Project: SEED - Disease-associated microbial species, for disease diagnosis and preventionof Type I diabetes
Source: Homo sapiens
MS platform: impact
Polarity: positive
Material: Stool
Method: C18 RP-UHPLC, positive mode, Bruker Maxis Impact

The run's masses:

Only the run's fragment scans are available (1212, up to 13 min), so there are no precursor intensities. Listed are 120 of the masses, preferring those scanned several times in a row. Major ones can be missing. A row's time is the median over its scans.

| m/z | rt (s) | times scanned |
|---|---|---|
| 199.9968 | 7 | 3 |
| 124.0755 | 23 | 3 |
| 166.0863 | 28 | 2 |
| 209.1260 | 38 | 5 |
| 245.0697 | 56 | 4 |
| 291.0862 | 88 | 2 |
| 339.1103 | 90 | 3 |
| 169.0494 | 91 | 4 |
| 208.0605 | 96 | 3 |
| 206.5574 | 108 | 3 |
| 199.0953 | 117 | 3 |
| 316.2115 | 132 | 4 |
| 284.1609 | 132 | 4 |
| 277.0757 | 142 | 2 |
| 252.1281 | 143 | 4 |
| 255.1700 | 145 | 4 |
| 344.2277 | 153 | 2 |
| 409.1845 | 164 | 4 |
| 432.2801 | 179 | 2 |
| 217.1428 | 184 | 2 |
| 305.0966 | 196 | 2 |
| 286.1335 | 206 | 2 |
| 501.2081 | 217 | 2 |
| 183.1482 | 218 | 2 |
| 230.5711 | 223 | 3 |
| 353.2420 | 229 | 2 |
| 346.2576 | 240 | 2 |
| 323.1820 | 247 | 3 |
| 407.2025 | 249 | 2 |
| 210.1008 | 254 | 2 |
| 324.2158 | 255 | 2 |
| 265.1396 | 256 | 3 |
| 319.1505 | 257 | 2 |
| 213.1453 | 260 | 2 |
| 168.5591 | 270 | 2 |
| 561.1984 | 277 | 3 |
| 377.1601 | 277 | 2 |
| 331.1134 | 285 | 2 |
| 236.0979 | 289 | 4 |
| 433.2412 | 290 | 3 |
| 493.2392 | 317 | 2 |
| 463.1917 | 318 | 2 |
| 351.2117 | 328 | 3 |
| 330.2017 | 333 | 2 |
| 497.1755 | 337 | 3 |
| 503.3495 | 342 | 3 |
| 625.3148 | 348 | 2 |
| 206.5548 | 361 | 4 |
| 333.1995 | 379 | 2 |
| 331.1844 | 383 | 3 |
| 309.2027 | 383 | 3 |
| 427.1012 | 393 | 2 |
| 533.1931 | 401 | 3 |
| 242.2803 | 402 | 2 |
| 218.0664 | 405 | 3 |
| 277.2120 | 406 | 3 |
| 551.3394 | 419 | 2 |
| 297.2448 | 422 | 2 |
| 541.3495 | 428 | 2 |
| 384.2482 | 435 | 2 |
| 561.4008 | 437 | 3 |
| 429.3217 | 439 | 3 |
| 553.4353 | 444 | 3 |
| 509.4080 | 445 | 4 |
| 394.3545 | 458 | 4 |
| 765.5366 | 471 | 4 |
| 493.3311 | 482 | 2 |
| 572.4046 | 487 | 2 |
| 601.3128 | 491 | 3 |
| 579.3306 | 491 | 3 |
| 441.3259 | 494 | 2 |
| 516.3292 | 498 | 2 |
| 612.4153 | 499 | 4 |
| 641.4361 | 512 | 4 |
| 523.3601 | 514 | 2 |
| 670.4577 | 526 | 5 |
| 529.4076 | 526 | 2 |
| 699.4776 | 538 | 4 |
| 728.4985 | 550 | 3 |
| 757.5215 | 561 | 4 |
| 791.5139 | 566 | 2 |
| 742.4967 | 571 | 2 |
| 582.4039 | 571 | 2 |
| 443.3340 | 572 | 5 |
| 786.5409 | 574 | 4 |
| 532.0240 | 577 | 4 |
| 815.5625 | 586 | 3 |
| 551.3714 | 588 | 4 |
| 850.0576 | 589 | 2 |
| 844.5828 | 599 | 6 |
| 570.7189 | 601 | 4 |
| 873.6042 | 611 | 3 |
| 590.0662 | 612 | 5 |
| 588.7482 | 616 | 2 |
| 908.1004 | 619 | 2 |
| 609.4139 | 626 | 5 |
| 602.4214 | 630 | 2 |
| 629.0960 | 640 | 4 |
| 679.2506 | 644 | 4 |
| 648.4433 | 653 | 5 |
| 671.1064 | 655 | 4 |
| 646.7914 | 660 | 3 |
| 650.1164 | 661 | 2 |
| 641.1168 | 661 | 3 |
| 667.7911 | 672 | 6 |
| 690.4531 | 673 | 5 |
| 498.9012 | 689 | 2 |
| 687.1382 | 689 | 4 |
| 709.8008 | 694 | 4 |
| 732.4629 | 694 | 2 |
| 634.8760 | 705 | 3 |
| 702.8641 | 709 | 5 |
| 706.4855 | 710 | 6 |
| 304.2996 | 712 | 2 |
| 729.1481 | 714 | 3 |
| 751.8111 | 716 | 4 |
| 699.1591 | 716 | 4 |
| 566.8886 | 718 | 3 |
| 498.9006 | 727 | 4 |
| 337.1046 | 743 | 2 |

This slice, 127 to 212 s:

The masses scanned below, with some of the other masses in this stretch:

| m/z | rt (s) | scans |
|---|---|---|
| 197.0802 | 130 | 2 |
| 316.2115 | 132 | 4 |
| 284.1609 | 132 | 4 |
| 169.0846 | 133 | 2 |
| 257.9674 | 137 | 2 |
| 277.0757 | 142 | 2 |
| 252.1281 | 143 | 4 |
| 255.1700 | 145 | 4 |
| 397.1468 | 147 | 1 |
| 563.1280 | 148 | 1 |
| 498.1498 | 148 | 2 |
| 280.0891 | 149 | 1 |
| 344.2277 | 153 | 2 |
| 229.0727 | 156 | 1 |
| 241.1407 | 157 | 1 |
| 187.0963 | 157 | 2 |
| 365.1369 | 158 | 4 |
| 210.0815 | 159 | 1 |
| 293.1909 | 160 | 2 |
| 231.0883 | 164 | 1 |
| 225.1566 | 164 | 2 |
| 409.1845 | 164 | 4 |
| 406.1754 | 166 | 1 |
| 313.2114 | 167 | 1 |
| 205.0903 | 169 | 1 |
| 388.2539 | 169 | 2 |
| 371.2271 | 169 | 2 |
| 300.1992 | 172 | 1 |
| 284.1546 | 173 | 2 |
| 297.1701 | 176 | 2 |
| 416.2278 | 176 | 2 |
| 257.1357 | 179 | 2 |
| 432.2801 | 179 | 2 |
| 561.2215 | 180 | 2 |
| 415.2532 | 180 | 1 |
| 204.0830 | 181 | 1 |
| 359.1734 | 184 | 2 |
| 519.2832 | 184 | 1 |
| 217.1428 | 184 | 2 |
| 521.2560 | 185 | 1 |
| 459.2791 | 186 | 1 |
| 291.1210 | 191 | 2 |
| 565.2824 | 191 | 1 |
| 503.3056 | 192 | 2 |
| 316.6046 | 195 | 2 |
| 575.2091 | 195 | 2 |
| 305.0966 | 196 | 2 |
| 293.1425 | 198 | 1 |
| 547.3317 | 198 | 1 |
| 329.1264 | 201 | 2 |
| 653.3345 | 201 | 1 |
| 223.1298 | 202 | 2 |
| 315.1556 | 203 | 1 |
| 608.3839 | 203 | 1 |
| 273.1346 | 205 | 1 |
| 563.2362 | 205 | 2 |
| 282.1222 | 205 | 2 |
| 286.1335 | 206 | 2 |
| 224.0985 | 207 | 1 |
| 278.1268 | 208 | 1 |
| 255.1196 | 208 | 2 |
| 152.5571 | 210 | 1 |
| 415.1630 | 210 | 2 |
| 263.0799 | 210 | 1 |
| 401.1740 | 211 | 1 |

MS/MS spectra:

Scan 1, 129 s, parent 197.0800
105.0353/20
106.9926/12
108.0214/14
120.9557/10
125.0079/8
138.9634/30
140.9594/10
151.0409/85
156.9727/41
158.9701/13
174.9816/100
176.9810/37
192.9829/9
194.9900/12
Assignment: Tentative composition C10H13O4+. Much of the strong signal is not assigned to this ion.

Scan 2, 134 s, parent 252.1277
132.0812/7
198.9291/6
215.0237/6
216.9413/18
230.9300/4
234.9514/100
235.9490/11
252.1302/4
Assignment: Reads as inorganic or metal-containing ion. Confidence 0.80.

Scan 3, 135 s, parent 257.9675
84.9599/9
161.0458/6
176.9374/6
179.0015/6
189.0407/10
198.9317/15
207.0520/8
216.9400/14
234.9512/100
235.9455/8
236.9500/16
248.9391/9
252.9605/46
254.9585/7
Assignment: Reads as inorganic or metal-containing ion. Confidence 0.80.

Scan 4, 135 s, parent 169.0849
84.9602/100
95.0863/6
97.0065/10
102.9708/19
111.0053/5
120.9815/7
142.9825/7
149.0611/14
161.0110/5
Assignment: Tentative composition C9H13O3+. Much of the strong signal is not assigned to this ion.

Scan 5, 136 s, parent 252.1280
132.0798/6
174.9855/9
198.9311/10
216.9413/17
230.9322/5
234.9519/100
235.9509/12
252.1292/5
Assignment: Reads as inorganic or metal-containing ion. Confidence 0.80.

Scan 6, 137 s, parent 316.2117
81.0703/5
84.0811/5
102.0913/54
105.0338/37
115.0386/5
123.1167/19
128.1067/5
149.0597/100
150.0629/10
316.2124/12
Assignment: Tentatively the lipid CAR 9:1;O (C16H29NO5, [M+H]+). A better scan would help confirm this. Confidence 0.58.
Peak assignments:
- 81.0703: C6H9+
- 84.0811: C5H10N+
- 102.0913: C5H12NO+
- 105.0338: C7H5O+
- 115.0386: C5H7O3+
- 123.1167: C9H15+
- 128.1067: C7H14NO+
- 149.0597: C9H9O2+
- 316.2124: C16H30NO5+ (precursor)

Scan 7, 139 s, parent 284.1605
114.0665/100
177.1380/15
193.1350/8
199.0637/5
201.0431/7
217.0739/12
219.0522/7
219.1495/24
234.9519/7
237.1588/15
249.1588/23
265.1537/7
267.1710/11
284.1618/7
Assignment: Candidate ion formulas, none certain: C13H22N3O4+, score 0.57. Top candidate: [M+H]+ of C13H21N3O4. If C13H22N3O4+: assigned product ions: 193.1350 C11H17N2O+, 177.1380 C11H17N2+, 114.0665 C4H8N3O+. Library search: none.

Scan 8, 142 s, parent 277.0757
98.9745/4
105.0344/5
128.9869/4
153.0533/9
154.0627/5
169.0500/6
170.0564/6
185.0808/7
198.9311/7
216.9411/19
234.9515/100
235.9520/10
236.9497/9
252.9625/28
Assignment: Composition C12H13N4O2S+; not identified further. A better scan would help confirm this. Much of the strong signal is not assigned to this ion.

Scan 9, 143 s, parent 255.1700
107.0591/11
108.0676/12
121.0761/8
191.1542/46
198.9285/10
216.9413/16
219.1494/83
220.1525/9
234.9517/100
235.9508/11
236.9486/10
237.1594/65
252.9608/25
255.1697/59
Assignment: Likely formula C13H22N2O3 ([M+H]+, ion C13H23N2O3+). Confidence 0.96. Likely class: Hydroxy acids and derivatives.
Peak assignments:
- 107.0591: C6H7N2+
- 121.0761: C7H9N2+
- 191.1542: C12H19N2+
- 219.1494: C13H19N2O+
- 237.1594: C13H21N2O2+
- 255.1697: C13H23N2O3+ (precursor)

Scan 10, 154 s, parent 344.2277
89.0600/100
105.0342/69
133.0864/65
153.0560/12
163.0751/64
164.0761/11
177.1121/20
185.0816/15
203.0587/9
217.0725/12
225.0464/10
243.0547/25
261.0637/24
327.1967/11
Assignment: [M+NH4]+ of C14H30O8, probably heptaethylene glycol, OCCOCCOCCOCCOCCOCCOCCO. Confidence 0.73.
Peak assignments:
- 89.0600: C4H9O2+ (*CCOCCO)
- 105.0342: C7H5O+
- 133.0864: C6H13O3+ (*CCOCCOCCO)
- 153.0560: C8H9O3+
- 163.0751: C10H11O2+
- 177.1121: C8H17O4+ (*CCOCCOCCOCCO)
- 185.0816: C9H13O4+
Possible structures for C14H30O8 [M+NH4]+ (probability):
- heptaethylene glycol, OCCOCCOCCOCCOCCOCCOCCO, p=0.73
- other, p=0.27

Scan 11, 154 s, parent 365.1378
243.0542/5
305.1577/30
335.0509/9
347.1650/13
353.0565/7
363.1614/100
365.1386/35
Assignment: Tentative composition C20H22NaO5+. This ion alone may not settle the call. Much of the strong signal is not assigned to this ion.

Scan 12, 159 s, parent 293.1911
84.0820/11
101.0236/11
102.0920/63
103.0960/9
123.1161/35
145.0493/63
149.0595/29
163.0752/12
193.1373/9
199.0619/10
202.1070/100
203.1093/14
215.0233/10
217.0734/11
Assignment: Low-mass fragments fit 84.0820 C5H10N+. Formula: undetermined. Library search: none.

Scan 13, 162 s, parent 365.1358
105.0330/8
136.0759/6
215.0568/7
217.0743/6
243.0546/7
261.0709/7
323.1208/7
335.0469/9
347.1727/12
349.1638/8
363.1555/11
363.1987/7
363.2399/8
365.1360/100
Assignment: Tentative composition C20H22NaO5+. This ion alone may not settle the call.

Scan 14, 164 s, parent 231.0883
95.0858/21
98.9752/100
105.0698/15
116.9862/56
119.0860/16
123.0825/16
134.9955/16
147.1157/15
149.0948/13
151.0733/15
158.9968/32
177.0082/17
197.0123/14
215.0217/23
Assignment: Formula: undetermined. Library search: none.

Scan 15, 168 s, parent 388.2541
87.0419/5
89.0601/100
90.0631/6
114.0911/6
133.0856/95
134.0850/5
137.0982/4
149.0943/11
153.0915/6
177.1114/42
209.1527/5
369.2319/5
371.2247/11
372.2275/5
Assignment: [M+NH4]+ of C16H34O9, probably Octaethylene glycol, OCCOCCOCCOCCOCCOCCOCCOCCO. Confidence 0.84. Likely class: Organooxygen compounds.
Peak assignments:
- 89.0601: C4H9O2+ (*CCOCCO)
- 133.0856: C6H13O3+ (*CCOCCOCCO)
- 153.0915: C9H13O2+
- 177.1114: C8H17O4+ (*CCOCCOCCOCCO)
- 209.1527: C13H21O2+
- 371.2247: C16H35O9+
Possible structures for C16H34O9 [M+NH4]+ (probability):
- Octaethylene glycol, OCCOCCOCCOCCOCCOCCOCCOCCO, p=0.84
- other, p=0.16

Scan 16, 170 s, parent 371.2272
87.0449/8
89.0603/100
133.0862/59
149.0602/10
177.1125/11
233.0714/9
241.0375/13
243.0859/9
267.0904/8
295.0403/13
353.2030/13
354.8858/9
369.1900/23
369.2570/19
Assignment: Appears at about the same time as scan 15, and together they fit one molecule, C16H34O9, as [M+NH4]+ there and [M+H]+ here. The ion is then C16H35O9+.
Peak assignments:
- 87.0449: C4H7O2+
- 89.0603: C4H9O2+
- 133.0862: C6H13O3+
- 149.0602: C9H9O2+
- 177.1125: C8H17O4+

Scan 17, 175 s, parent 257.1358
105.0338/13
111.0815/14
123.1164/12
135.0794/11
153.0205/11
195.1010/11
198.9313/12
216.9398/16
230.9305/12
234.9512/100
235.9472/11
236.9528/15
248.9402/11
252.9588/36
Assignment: Tentative composition C13H21O5+. This ion alone may not settle the call. Much of the strong signal is not assigned to this ion.

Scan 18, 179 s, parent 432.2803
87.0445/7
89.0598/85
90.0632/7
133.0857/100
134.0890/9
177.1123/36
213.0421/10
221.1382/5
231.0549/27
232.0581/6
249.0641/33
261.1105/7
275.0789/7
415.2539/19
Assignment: [M+NH4]+ of C18H38O10, probably Nonaethylene glycol, OCCOCCOCCOCCOCCOCCOCCOCCOCCO. Confidence 0.86. Likely class: Organooxygen compounds.
Peak assignments:
- 87.0445: C4H7O2+
- 89.0598: C4H9O2+ (*CCOCCO)
- 133.0857: C6H13O3+ (*CCOCCOCCO)
- 177.1123: C8H17O4+ (*CCOCCOCCOCCO)
- 221.1382: C10H21O5+ (*CCOCCOCCOCCOCCO)
- 415.2539: C18H39O10+
Possible structures for C18H38O10 [M+NH4]+ (probability):
- Nonaethylene glycol, OCCOCCOCCOCCOCCOCCOCCOCCOCCO, p=0.86
- other, p=0.14

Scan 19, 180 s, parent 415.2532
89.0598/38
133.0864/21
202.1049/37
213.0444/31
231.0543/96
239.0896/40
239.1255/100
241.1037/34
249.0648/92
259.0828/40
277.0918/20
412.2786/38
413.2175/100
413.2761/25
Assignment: Elutes with scan 18, and together they fit one molecule, C18H38O10, as [M+NH4]+ there and [M+H]+ here. That would make the ion C18H39O10+.

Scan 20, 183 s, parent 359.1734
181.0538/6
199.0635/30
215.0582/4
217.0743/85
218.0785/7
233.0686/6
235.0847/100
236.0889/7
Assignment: Candidate ion formulas, none certain: C18H23N4O4+, score 0.09. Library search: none.

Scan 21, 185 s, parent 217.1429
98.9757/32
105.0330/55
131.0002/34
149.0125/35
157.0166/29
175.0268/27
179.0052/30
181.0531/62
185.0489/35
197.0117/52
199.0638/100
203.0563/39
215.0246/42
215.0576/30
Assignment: Formula: undetermined. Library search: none.

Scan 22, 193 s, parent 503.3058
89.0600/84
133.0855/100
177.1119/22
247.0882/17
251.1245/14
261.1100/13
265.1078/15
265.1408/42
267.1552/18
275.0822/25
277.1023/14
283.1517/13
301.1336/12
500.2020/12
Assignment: [M+H]+ of C22H46O12, probably undecaethylene glycol, OCCOCCOCCOCCOCCOCCOCCOCCOCCOCCOCCO. Confidence 0.83. Likely class: Organooxygen compounds.
Peak assignments:
- 89.0600: C4H9O2+ (*CCOCCO)
- 133.0855: C6H13O3+ (*CCOCCOCCO)
- 177.1119: C8H17O4+ (*CCOCCOCCOCCO)
- 261.1100: C15H17O4+
- 265.1078: C14H17O5+
- 265.1408: C15H21O4+
Possible structures for C22H46O12 [M+H]+ (probability):
- undecaethylene glycol, OCCOCCOCCOCCOCCOCCOCCOCCOCCOCCOCCO, p=0.83
- other, p=0.17

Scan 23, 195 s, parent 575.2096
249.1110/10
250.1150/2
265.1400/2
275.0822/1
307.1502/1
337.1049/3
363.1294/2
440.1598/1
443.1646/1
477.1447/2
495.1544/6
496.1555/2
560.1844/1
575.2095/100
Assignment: Likely Lyoniside, COc1cc(C2c3c(cc(OC)c(O)c3OC)CC(CO)C2COC2OCC(O)C(O)C2O)cc(OC)c1O or a close isomer (C27H36O12, [M+Na]+). Confidence 0.78.
Peak assignments:
- 265.1400: C13H22NaO4+
- 337.1049: C18H18NaO5+
- 443.1646: C22H28NaO8+
- 477.1447: C23H25O11+
- 495.1544: C23H27O12+
- 575.2095: C27H36NaO12+ (precursor)
Possible structures for C27H36O12 [M+Na]+ (probability):
- Lyoniside, COc1cc(C2c3c(cc(OC)c(O)c3OC)CC(CO)C2COC2OCC(O)C(O)C2O)cc(OC)c1O, p=0.25
- COc1cc(C2c3c(cc(OC)c(OC4OCC(O)C(O)C4O)c3OC)CC(CO)C2CO)cc(OC)c1O, p=0.05
- other, p=0.70

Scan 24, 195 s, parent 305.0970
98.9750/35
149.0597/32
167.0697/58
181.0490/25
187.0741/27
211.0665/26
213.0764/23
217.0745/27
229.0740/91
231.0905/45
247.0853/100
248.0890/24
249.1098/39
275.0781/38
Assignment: Formula: undetermined. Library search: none.

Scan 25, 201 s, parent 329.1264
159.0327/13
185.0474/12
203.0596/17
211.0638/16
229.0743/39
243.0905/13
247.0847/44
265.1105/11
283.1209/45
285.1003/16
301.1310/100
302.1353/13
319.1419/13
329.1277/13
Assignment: Reads as metal adduct ion. Confidence 0.79.

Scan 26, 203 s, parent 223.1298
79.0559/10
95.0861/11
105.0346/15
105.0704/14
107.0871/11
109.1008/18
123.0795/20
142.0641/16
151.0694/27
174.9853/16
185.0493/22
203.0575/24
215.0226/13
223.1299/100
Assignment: Low-mass fragments fit 107.0871 C8H11+, 79.0559 C6H7+. Formula: undetermined. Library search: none.

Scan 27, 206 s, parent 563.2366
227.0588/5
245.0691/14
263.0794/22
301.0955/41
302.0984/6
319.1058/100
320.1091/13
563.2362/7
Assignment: Candidate ion formulas, none certain: C29H36N2NaO8+, score 0.09. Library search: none.

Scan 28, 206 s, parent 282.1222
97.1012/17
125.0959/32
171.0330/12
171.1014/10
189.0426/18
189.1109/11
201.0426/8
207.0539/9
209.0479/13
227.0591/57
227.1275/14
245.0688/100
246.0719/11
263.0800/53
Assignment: Low-mass fragments fit 97.1012 C7H13+. Formula: undetermined. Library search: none.

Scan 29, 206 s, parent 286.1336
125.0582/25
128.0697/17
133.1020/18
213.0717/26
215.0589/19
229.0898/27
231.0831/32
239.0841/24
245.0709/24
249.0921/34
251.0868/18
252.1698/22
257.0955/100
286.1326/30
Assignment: Formula: undetermined. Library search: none.

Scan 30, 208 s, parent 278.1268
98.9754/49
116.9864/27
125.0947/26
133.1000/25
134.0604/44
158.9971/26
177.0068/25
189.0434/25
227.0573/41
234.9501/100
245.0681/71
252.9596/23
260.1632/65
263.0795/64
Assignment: Formula: undetermined. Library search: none.

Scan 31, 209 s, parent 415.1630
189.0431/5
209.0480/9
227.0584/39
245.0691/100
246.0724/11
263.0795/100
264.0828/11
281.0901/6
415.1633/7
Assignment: Candidate ion formulas, none certain: C20H23N4O6+, score 0.10; C23H22F3N2O2+, score 0.08. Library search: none.

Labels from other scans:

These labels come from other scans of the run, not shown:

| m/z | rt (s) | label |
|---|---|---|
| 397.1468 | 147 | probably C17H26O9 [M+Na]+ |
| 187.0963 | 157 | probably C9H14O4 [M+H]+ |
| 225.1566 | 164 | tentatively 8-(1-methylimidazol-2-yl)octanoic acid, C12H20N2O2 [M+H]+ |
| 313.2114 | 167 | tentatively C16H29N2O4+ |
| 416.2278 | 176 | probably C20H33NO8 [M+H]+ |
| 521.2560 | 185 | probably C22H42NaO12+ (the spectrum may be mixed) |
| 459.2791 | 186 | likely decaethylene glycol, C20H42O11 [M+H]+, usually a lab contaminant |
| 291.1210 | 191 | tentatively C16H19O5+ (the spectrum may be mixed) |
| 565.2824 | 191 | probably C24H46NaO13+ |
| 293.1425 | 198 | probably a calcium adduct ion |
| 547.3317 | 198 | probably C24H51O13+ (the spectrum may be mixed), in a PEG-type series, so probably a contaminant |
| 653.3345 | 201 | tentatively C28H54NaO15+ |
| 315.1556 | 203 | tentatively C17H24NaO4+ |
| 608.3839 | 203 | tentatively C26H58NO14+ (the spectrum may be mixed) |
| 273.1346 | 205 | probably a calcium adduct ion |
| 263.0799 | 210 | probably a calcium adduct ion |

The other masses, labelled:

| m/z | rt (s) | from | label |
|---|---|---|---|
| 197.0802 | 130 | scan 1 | tentatively C10H13O4+ (the spectrum may be mixed) |
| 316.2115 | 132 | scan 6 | tentatively CAR 9:1;O, C16H29NO5 [M+H]+ |
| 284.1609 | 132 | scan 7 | not assigned |
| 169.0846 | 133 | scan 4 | tentatively C9H13O3+ (the spectrum may be mixed) |
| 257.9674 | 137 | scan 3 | probably an inorganic or metal-containing ion |
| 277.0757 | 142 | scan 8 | probably C12H13N4O2S+ (the spectrum may be mixed) |
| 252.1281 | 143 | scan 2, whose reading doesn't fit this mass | not assigned |
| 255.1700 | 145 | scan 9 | probably C13H22N2O3 [M+H]+ |
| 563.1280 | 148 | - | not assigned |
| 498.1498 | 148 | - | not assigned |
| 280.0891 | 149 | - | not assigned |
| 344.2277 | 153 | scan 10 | likely heptaethylene glycol, C14H30O8 [M+NH4]+, usually a lab contaminant |
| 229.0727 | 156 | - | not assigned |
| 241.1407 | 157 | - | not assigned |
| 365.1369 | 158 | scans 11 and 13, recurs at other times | tentatively C20H22NaO5+ (the spectrum may be mixed) (perhaps background, or a peak's tail) |
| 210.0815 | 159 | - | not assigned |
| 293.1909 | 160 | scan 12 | not assigned |
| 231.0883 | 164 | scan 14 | not assigned |
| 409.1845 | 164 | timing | probably [M+K]+ of the molecule that gives 388.2539 (likely Octaethylene glycol), usually a lab contaminant |
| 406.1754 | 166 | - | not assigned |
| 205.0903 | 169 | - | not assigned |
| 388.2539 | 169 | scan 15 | likely Octaethylene glycol, C16H34O9 [M+NH4]+, usually a lab contaminant |
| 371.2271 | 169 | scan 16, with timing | probably [M+H]+ of the molecule that gives 388.2539 (likely Octaethylene glycol), usually a lab contaminant |
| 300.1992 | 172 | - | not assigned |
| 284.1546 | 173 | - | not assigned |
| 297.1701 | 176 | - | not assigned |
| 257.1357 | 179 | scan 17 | tentatively C13H21O5+ (the spectrum may be mixed) |
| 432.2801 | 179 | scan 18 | likely Nonaethylene glycol, C18H38O10 [M+NH4]+, usually a lab contaminant |
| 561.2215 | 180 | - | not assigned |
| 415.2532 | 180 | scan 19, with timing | probably [M+H]+ of the molecule that gives 432.2801 (likely Nonaethylene glycol), usually a lab contaminant |
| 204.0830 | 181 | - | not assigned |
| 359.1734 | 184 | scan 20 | not assigned |
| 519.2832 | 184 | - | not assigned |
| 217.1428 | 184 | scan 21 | not assigned |
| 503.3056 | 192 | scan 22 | likely undecaethylene glycol, C22H46O12 [M+H]+, usually a lab contaminant |
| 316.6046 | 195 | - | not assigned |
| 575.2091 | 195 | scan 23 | likely Lyoniside or an isomer, C27H36O12 [M+Na]+ |
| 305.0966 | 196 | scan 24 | not assigned |
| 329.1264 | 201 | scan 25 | probably a metal adduct ion |
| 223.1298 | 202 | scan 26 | not assigned |
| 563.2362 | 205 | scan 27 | not assigned |
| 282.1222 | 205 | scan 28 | not assigned |
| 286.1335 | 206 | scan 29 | not assigned |
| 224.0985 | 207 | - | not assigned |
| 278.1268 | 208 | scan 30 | not assigned |
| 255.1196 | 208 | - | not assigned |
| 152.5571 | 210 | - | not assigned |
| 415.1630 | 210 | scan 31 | not assigned |
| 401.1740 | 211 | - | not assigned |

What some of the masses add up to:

- At 169 s, 3 masses probably come from one molecule, likely Octaethylene glycol (C16H34O9), usually a lab contaminant: 388.2539 [M+NH4]+, 371.2271 [M+H]+ and 409.1845 [M+K]+.
- At 179 s, 2 masses probably come from one molecule, likely Nonaethylene glycol (C18H38O10), usually a lab contaminant: 432.2801 [M+NH4]+ and 415.2532 [M+H]+.